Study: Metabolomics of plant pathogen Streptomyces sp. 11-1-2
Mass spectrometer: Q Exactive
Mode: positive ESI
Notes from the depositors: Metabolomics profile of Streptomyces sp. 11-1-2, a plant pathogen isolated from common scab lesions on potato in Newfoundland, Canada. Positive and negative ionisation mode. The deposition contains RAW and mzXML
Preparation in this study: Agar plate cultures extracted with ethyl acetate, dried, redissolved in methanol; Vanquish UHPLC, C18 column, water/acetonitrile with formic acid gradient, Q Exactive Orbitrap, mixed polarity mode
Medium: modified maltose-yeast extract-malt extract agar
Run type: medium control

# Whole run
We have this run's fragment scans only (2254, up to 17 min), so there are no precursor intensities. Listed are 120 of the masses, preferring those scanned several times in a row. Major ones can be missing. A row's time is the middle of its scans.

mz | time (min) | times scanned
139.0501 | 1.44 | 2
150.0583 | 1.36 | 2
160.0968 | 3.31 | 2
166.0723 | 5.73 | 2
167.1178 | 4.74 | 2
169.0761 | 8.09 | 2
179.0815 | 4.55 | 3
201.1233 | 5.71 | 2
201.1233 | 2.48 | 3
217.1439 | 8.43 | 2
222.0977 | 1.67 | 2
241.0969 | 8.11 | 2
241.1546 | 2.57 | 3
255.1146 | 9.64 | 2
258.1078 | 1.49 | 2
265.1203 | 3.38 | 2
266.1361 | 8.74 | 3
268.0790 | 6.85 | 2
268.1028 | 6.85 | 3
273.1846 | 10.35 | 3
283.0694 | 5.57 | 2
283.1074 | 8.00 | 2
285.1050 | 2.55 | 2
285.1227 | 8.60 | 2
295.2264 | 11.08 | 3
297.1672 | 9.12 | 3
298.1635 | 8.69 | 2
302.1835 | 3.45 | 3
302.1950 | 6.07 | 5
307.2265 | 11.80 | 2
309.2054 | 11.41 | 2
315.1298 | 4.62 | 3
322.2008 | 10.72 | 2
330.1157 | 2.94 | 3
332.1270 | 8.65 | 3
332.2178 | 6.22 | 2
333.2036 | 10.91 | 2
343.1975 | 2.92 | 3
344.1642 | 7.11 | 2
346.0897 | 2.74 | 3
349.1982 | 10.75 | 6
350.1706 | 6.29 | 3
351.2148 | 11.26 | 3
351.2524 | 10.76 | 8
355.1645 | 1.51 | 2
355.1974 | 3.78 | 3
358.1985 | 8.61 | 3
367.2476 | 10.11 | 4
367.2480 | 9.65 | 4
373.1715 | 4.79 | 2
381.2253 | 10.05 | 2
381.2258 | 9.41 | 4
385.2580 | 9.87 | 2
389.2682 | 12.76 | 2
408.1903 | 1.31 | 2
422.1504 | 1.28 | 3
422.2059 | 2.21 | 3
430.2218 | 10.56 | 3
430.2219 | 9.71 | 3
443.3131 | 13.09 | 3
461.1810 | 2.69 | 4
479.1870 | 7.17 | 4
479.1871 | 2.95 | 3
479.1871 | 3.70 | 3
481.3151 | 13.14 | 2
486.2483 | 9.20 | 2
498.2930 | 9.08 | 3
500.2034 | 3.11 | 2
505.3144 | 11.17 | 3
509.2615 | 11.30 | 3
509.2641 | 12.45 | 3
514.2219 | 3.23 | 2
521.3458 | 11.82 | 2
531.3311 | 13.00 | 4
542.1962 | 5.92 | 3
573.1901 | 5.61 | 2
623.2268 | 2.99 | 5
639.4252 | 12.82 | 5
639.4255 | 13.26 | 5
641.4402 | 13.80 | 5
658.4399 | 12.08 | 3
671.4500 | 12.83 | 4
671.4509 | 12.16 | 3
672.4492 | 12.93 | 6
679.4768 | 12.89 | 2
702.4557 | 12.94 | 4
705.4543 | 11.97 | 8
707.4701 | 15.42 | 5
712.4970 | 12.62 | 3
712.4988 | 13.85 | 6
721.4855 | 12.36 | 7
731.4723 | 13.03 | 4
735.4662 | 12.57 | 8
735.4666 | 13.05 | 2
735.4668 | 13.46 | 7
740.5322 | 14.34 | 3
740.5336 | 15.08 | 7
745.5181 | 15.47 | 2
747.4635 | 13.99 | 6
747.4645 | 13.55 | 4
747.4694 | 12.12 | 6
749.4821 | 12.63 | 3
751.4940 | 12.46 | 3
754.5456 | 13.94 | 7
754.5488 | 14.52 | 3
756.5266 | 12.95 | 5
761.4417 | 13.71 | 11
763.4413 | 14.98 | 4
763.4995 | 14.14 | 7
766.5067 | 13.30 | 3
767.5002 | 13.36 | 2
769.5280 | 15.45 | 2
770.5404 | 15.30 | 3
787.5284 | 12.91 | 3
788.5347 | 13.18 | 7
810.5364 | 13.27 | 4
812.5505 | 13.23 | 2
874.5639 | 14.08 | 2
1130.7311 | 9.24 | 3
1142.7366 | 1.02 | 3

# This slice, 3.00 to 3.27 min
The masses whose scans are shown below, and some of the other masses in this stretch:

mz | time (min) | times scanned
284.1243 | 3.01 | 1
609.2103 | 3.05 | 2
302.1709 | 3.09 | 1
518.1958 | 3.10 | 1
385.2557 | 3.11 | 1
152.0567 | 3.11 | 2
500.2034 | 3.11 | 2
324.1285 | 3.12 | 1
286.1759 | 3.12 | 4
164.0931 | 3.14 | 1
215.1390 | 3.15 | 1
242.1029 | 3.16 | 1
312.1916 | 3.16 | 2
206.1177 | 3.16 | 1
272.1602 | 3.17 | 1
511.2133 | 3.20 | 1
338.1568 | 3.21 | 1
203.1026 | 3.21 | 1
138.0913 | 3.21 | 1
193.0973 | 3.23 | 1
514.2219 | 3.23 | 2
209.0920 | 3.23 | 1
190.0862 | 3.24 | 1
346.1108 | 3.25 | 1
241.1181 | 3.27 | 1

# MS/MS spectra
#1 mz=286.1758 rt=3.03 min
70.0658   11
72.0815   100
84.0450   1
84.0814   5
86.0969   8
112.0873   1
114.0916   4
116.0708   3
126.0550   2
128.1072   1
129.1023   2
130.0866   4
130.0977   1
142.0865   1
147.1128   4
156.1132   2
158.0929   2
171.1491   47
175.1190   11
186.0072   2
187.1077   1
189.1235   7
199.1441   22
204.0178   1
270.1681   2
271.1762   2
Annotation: Ion C13H24N3O4+, likely [M+H]+ of C13H23N3O4; structure open. (p = 0.95).
Peaks:
- 70.0658 C4H8N+
- 72.0815 C4H10N+
- 84.0814 C5H10N+
- 86.0969 C5H12N+
- 147.1128 C6H15N2O2+
- 171.1491 C9H19N2O+
- 189.1235 C8H17N2O3+ loss of C5H7NO
- 199.1441 C10H19N2O2+ loss of C3H5NO2

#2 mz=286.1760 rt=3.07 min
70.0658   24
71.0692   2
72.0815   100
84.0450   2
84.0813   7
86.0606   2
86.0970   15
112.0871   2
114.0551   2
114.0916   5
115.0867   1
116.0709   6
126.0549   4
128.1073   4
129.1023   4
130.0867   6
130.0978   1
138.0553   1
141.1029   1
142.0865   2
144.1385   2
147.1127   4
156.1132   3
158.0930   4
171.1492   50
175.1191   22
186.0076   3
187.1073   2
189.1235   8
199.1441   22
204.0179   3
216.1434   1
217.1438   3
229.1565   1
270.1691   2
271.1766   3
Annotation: Ion C13H24N3O4+, likely [M+H]+ of C13H23N3O4; structure open. (p = 0.97).
Peaks:
- 70.0658 C4H8N+
- 72.0815 C4H10N+
- 84.0813 C5H10N+
- 86.0970 C5H12N+
- 114.0916 C6H12NO+
- 116.0709 C5H10NO2+
- 126.0549 C6H8NO2+
- 130.0867 C6H12NO2+
- 171.1492 C9H19N2O+
- 189.1235 C8H17N2O3+ loss of C5H7NO
- 199.1441 C10H19N2O2+ loss of C3H5NO2

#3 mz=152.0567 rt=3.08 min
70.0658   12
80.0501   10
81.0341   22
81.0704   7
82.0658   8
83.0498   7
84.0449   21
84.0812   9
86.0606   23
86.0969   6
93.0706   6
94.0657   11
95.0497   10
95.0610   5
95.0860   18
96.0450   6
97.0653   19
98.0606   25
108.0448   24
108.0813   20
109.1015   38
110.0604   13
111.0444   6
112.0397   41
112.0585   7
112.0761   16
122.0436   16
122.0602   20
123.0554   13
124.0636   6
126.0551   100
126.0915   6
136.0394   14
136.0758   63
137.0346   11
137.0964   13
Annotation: Best ion formula, uncertain: C5H6N5O+. This scan alone may not settle the call. Some main peaks are unassigned, so the spectrum may be mixed.

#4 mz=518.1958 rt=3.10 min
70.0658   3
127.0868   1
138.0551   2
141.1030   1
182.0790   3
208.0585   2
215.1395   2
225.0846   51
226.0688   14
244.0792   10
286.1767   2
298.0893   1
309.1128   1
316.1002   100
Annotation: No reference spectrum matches. Tentative formulas, best first: C25H32N3O7S+, score 0.12.

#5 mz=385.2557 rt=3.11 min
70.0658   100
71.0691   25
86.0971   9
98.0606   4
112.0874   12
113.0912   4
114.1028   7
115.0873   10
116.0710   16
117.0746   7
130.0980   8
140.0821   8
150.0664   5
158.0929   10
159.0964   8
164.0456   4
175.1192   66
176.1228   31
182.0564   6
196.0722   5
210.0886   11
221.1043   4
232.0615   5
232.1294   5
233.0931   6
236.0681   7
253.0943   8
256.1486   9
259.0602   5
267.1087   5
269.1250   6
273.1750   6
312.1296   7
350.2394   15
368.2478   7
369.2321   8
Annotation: Likely Ile-Pro-Arg, CCC(C)C(N)C(=O)N1CCCC1C(=O)NC(CCCN=C(N)N)C(=O)O or a close isomer (C17H32N6O4, [M+H]+). (p = 0.75). Class: Polypeptides.
Peaks:
- 70.0658 C4H8N+
- 86.0971 C5H12N+
- 98.0606 C5H8NO+
- 112.0874 C5H10N3+
- 114.1028 C5H12N3+
- 115.0873 C5H11N2O+
- 116.0710 C5H10NO2+
- 130.0980 C5H12N3O+
- 140.0821 C6H10N3O+
- 150.0664 C7H8N3O+
- 158.0929 C6H12N3O2+
- 164.0456 C7H6N3O2+
- 175.1192 C6H15N4O2+
- 182.0564 C7H8N3O3+
- 196.0722 C8H10N3O3+
- 232.1294 C9H18N3O4+
- 269.1250 C11H17N4O4+

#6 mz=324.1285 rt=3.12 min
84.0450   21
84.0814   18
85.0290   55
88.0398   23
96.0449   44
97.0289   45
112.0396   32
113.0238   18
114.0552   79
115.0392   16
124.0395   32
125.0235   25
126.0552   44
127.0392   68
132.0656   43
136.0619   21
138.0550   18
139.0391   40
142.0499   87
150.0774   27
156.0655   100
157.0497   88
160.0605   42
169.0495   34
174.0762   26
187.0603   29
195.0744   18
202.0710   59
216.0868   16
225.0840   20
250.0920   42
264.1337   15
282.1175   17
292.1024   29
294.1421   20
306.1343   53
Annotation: Best ion formula, uncertain: C12H22NO9+. (p = 0.81).
Peaks:
- 84.0450 C4H6NO+
- 84.0814 C5H10N+
- 85.0290 C4H5O2+
- 88.0398 C3H6NO2+
- 96.0449 C5H6NO+
- 97.0289 C5H5O2+
- 112.0396 C5H6NO2+
- 113.0238 C5H5O3+
- 114.0552 C5H8NO2+
- 115.0392 C5H7O3+
- 124.0395 C6H6NO2+
- 125.0235 C6H5O3+
- 126.0552 C6H8NO2+
- 127.0392 C6H7O3+
- 132.0656 C5H10NO3+
- 138.0550 C7H8NO2+
- 139.0391 C7H7O3+
- 142.0499 C6H8NO3+
- 156.0655 C7H10NO3+
- 157.0497 C7H9O4+
- 160.0605 C6H10NO4+
- 169.0495 C8H9O4+
- 174.0762 C7H12NO4+
- 187.0603 C8H11O5+
- 202.0710 C8H12NO5+
- 216.0868 C9H14NO5+
- 250.0920 C9H16NO7+ loss of C3H6O2
- 292.1024 C11H18NO8+ loss of CH4O

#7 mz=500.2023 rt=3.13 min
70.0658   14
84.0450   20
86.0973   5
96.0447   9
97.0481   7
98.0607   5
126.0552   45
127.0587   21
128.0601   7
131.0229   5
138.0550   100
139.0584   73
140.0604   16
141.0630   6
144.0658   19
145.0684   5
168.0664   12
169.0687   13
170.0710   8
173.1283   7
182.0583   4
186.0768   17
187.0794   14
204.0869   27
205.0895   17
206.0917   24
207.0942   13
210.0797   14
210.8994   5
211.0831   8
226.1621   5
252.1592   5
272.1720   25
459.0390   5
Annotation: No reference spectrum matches. Formula: undetermined. Low-mass fragments fit 173.1283 C8H17N2O2+, 170.0710 C10H8N3+, 144.0658 C6H10NO3+, 138.0550 C7H8NO2+, 126.0552 C6H8NO2+, 96.0447 C5H6NO+, 84.0450 C4H6NO+. Commonly read as 84.0450 (glutamate or glutamine fragment), though other structures fit.

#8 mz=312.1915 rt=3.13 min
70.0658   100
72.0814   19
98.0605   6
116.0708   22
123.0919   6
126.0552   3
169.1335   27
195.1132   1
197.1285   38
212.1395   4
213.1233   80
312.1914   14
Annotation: [M+H]+ of Val-pro-pro (C15H25N3O4); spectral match. CC(C)C(N)C(=O)N1CCCC1C(=O)N1CCCC1C(=O)O.
Peaks:
- 70.0658 C4H8N+ pyrrolinium (proline/pyrrolidine immonium)
- 72.0814 C4H10N+ valine immonium
- 116.0708 C5H10NO2+ (piece *N1CCCC1C(=O)O)
- 169.1335 C9H17N2O+ (piece *C1CCCN1C(=O)C(N)C(C)C)
- 197.1285 C10H17N2O2+ (piece *C(=O)C1CCCN1C(=O)C(N)C(C)C)
- 213.1233 C10H17N2O3+ (piece *N1CCCC1C(=O)N1CCCC1C(=O)O)
- 312.1914 C15H26N3O4+ (precursor)

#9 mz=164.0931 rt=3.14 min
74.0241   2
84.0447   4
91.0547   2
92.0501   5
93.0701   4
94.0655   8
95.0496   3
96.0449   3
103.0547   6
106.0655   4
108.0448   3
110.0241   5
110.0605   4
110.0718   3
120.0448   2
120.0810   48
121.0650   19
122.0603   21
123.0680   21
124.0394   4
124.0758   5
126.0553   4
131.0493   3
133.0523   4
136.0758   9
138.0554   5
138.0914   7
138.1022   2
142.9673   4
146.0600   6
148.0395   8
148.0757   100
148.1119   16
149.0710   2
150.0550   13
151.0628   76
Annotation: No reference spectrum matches. Formula: undetermined. Low-mass fragments fit 136.0758 C8H10NO+, 122.0603 C7H8NO+, 121.0650 C8H9O+, 120.0810 C8H10N+, 103.0547 C8H7+, 94.0655 C6H8N+. Commonly read as 120.0810 (phenylalanine immonium), though other structures fit.

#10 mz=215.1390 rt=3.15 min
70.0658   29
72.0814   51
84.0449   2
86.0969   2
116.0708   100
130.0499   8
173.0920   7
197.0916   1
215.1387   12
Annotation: Likely Valylproline, CC(C)C(N)C(=O)N1CCCC1C(=O)O or a close isomer (C10H18N2O3, [M+H]+). (p = 0.76). Class: Carboxylic acids and derivatives.
Peaks:
- 70.0658 C4H8N+
- 72.0814 C4H10N+
- 116.0708 C5H10NO2+ loss of C5H9NO
- 130.0499 C5H8NO3+ loss of C5H11N
- 173.0920 C7H13N2O3+ loss of C3H6
- 215.1387 C10H19N2O3+ (precursor)

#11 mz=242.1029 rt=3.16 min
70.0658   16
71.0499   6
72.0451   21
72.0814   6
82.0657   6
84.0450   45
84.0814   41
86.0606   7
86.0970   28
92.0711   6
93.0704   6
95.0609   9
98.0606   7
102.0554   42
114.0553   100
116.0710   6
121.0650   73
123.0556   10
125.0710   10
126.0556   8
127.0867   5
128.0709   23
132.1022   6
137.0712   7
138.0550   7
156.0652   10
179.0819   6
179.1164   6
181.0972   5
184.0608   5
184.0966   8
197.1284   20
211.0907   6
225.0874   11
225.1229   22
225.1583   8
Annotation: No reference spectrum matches. Tentative formulas, best first: C11H16NO5+, score 0.31. Low-mass fragments fit 156.0652 C7H10NO3+, 138.0550 C7H8NO2+, 137.0712 C7H9N2O+, 132.1022 C6H14NO2+, 128.0709 C6H10NO2+, 126.0556 C6H8NO2+, 125.0710 C6H9N2O+, 123.0556 C6H7N2O+, 121.0650 C8H9O+, 116.0710 C5H10NO2+, 114.0553 C5H8NO2+, 102.0554 C4H8NO2+, 98.0606 C5H8NO+, 95.0609 C5H7N2+, 93.0704 C7H9+, 92.0711 C3H10NO2+, 86.0970 C5H12N+, 86.0606 C4H8NO+, 84.0814 C5H10N+, 84.0450 C4H6NO+, 82.0657 C5H8N+, 72.0814 C4H10N+. Commonly read as 86.0970 (leucine or isoleucine immonium), 84.0814 (lysine or pipecolate immonium), 84.0450 (glutamate or glutamine fragment), though other structures fit.

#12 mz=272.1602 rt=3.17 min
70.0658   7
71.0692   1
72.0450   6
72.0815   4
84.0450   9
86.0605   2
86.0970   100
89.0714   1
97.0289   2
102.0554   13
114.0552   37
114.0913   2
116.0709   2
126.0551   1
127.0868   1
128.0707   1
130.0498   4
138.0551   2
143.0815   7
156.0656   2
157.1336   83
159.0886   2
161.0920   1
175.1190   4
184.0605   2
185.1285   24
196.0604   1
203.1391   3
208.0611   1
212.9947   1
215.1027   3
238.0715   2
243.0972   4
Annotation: Best ion formula, uncertain: C12H22N3O4+. This scan alone may not settle the call. (p = 0.66).
Chance of each structure for C12H21N3O4 [M+H]+:
- Gly-Pro-Val, CC(C)C(NC(=O)C1CCCN1C(=O)CN)C(=O)O, p=0.41
- something else, p=0.59
Peaks:
- 70.0658 C4H8N+
- 72.0450 C3H6NO+
- 84.0450 C4H6NO+
- 86.0970 C5H12N+
- 102.0554 C4H8NO2+
- 114.0552 C5H8NO2+
- 130.0498 C5H8NO3+
- 143.0815 C6H11N2O2+
- 157.1336 C8H17N2O+
- 185.1285 C9H17N2O2+ loss of C3H5NO2

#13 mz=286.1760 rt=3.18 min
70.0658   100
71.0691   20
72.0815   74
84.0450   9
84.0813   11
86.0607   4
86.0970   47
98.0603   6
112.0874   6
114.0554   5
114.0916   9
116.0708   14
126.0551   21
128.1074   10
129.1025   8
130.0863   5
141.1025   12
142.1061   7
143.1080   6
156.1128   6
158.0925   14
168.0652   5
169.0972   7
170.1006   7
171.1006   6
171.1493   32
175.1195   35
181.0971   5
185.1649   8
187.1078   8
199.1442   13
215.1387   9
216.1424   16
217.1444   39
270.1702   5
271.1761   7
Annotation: Ion C13H24N3O4+, likely [M+H]+ of C13H23N3O4; structure open. (p = 0.98).
Peaks:
- 70.0658 C4H8N+
- 72.0815 C4H10N+
- 84.0450 C4H6NO+
- 84.0813 C5H10N+
- 86.0607 C4H8NO+
- 86.0970 C5H12N+
- 98.0603 C5H8NO+
- 112.0874 C5H10N3+
- 114.0554 C5H8NO2+
- 114.0916 C6H12NO+
- 116.0708 C5H10NO2+
- 126.0551 C6H8NO2+
- 128.1074 C7H14NO+
- 129.1025 C6H13N2O+
- 130.0863 C6H12NO2+
- 141.1025 C7H13N2O+
- 156.1128 C7H14N3O+
- 158.0925 C6H12N3O2+
- 168.0652 C8H10NO3+
- 169.0972 C8H13N2O2+
- 171.1493 C9H19N2O+
- 181.0971 C9H13N2O2+
- 185.1649 C10H21N2O+
- 187.1078 C8H15N2O3+ loss of C5H9NO
- 199.1442 C10H19N2O2+ loss of C3H5NO2
- 215.1387 C10H19N2O3+ loss of C3H5NO
- 217.1444 C11H21O4+ loss of C2H3N3

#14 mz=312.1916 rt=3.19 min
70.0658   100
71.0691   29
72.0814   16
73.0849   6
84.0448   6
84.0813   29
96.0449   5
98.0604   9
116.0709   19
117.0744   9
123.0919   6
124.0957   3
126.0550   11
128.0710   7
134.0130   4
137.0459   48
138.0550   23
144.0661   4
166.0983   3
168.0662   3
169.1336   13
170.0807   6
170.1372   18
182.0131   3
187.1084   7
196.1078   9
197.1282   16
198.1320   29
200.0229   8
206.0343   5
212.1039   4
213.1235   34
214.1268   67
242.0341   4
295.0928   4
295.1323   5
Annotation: Likely Val-pro-pro, CC(C)C(N)C(=O)N1CCCC1C(=O)N1CCCC1C(=O)O or a close isomer (C15H25N3O4, [M+H]+). (p = 0.76).
Chance of each structure for C15H25N3O4 [M+H]+:
- Val-pro-pro, CC(C)C(N)C(=O)N1CCCC1C(=O)N1CCCC1C(=O)O, p=0.18
- something else, p=0.82
Peaks:
- 70.0658 C4H8N+
- 72.0814 C4H10N+
- 84.0448 C4H6NO+
- 84.0813 C5H10N+
- 96.0449 C5H6NO+
- 98.0604 C5H8NO+
- 116.0709 C5H10NO2+
- 123.0919 C7H11N2+
- 126.0550 C6H8NO2+
- 128.0710 C6H10NO2+
- 138.0550 C7H8NO2+
- 169.1336 C9H17N2O+
- 170.0807 C8H12NO3+
- 187.1084 C8H15N2O3+
- 196.1078 C9H14N3O2+
- 197.1282 C10H17N2O2+
- 213.1235 C10H17N2O3+ loss of C5H9NO

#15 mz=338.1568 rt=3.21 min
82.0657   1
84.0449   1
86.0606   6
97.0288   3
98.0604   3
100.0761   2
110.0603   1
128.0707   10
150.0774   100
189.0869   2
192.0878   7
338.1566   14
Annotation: Ion C13H20N7O4+, likely [M+H]+ of C13H19N7O4; structure open. (p = 0.82). Class: Purine nucleosides.
Peaks:
- 86.0606 C4H8NO+
- 128.0707 C6H10NO2+
- 150.0774 C6H8N5+
- 192.0878 C8H10N5O+
- 338.1566 C13H20N7O4+ (precursor)

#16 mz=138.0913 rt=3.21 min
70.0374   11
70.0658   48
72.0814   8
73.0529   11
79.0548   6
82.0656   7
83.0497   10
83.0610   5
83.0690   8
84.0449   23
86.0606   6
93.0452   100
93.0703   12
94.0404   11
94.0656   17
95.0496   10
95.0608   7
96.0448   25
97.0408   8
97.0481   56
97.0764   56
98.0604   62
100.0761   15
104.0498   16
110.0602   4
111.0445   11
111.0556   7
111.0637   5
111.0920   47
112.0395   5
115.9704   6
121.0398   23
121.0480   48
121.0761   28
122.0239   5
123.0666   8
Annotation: Best ion formula, uncertain: C8H12NO+. This spectrum alone may not be enough to confirm it. Some main peaks are unassigned, so the spectrum may be mixed.

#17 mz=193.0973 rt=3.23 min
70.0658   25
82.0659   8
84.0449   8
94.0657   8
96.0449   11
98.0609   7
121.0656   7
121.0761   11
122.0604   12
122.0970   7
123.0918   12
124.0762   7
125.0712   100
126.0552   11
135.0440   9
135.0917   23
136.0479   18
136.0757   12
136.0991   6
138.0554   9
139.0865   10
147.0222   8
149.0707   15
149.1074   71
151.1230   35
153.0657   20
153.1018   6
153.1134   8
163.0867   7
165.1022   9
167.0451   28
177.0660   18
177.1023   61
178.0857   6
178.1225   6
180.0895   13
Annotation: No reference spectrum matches. Tentative formulas, best first: C10H13N2O2+, score 0.47. Precursor loses CO2 to 149.1074. Low-mass fragments fit 165.1022 C9H13N2O+, 153.0657 C7H9N2O2+, 149.1074 C9H13N2+, 149.0707 C8H9N2O+, 139.0865 C7H11N2O+, 138.0554 C7H8NO2+, 136.0757 C8H10NO+, 135.0917 C8H11N2+, 126.0552 C6H8NO2+, 125.0712 C6H9N2O+, 124.0762 C7H10NO+, 123.0918 C7H11N2+, 122.0970 C8H12N+, 122.0604 C7H8NO+, 121.0761 C7H9N2+, 96.0449 C5H6NO+, 94.0657 C6H8N+, 84.0449 C4H6NO+.

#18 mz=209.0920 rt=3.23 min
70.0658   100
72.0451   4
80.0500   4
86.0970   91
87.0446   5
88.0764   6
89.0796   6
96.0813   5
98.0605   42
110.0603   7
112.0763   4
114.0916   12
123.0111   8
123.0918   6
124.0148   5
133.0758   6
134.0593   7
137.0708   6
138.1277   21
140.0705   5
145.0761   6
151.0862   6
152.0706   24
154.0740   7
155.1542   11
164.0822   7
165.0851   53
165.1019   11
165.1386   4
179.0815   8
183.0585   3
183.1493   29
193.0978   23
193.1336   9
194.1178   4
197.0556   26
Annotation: Best ion formula, uncertain: C10H13N2O3+.

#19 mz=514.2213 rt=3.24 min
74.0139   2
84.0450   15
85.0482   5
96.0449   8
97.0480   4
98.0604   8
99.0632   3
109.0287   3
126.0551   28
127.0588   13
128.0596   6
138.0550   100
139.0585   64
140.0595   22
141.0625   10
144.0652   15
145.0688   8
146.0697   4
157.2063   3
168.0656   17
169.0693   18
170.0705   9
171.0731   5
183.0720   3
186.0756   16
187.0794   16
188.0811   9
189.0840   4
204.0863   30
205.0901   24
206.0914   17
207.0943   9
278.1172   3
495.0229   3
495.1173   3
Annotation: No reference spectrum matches. Formula: undetermined. Low-mass fragments fit 168.0656 C8H10NO3+, 138.0550 C7H8NO2+, 126.0551 C6H8NO2+, 98.0604 C5H8NO+, 96.0449 C5H6NO+, 84.0450 C4H6NO+. Commonly read as 84.0450 (glutamate or glutamine fragment), though other structures fit.

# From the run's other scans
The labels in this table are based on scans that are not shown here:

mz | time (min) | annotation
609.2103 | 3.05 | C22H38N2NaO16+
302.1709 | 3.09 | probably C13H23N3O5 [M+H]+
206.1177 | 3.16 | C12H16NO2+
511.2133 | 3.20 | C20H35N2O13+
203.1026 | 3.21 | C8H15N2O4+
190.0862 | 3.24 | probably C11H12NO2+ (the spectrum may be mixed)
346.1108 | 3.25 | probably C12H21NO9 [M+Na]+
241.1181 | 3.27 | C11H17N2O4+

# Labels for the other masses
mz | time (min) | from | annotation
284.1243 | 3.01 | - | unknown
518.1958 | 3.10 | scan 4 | unknown
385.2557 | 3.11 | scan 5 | likely Ile-Pro-Arg or an isomer, C17H32N6O4 [M+H]+
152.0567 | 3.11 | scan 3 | tentatively C5H6N5O+ (the spectrum may be mixed)
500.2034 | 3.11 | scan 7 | unknown
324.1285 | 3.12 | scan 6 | tentatively C12H22NO9+
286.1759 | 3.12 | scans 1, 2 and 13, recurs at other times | probably C13H23N3O4 [M+H]+ (perhaps background, or a peak's tail)
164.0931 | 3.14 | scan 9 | unknown
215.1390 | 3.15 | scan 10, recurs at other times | likely Valylproline or an isomer, C10H18N2O3 [M+H]+ (perhaps background, or a peak's tail)
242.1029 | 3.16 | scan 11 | unknown
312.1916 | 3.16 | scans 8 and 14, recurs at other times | putatively Val-pro-pro, C15H25N3O4 [M+H]+ (perhaps background, or a peak's tail)
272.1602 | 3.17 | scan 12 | tentatively C12H22N3O4+
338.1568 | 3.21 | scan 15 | probably C13H19N7O4 [M+H]+
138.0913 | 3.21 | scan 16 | tentatively C8H12NO+ (the spectrum may be mixed)
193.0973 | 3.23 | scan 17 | unknown
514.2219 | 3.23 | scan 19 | unknown
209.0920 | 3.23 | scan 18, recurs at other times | tentatively C10H13N2O3+ (perhaps background, or a peak's tail)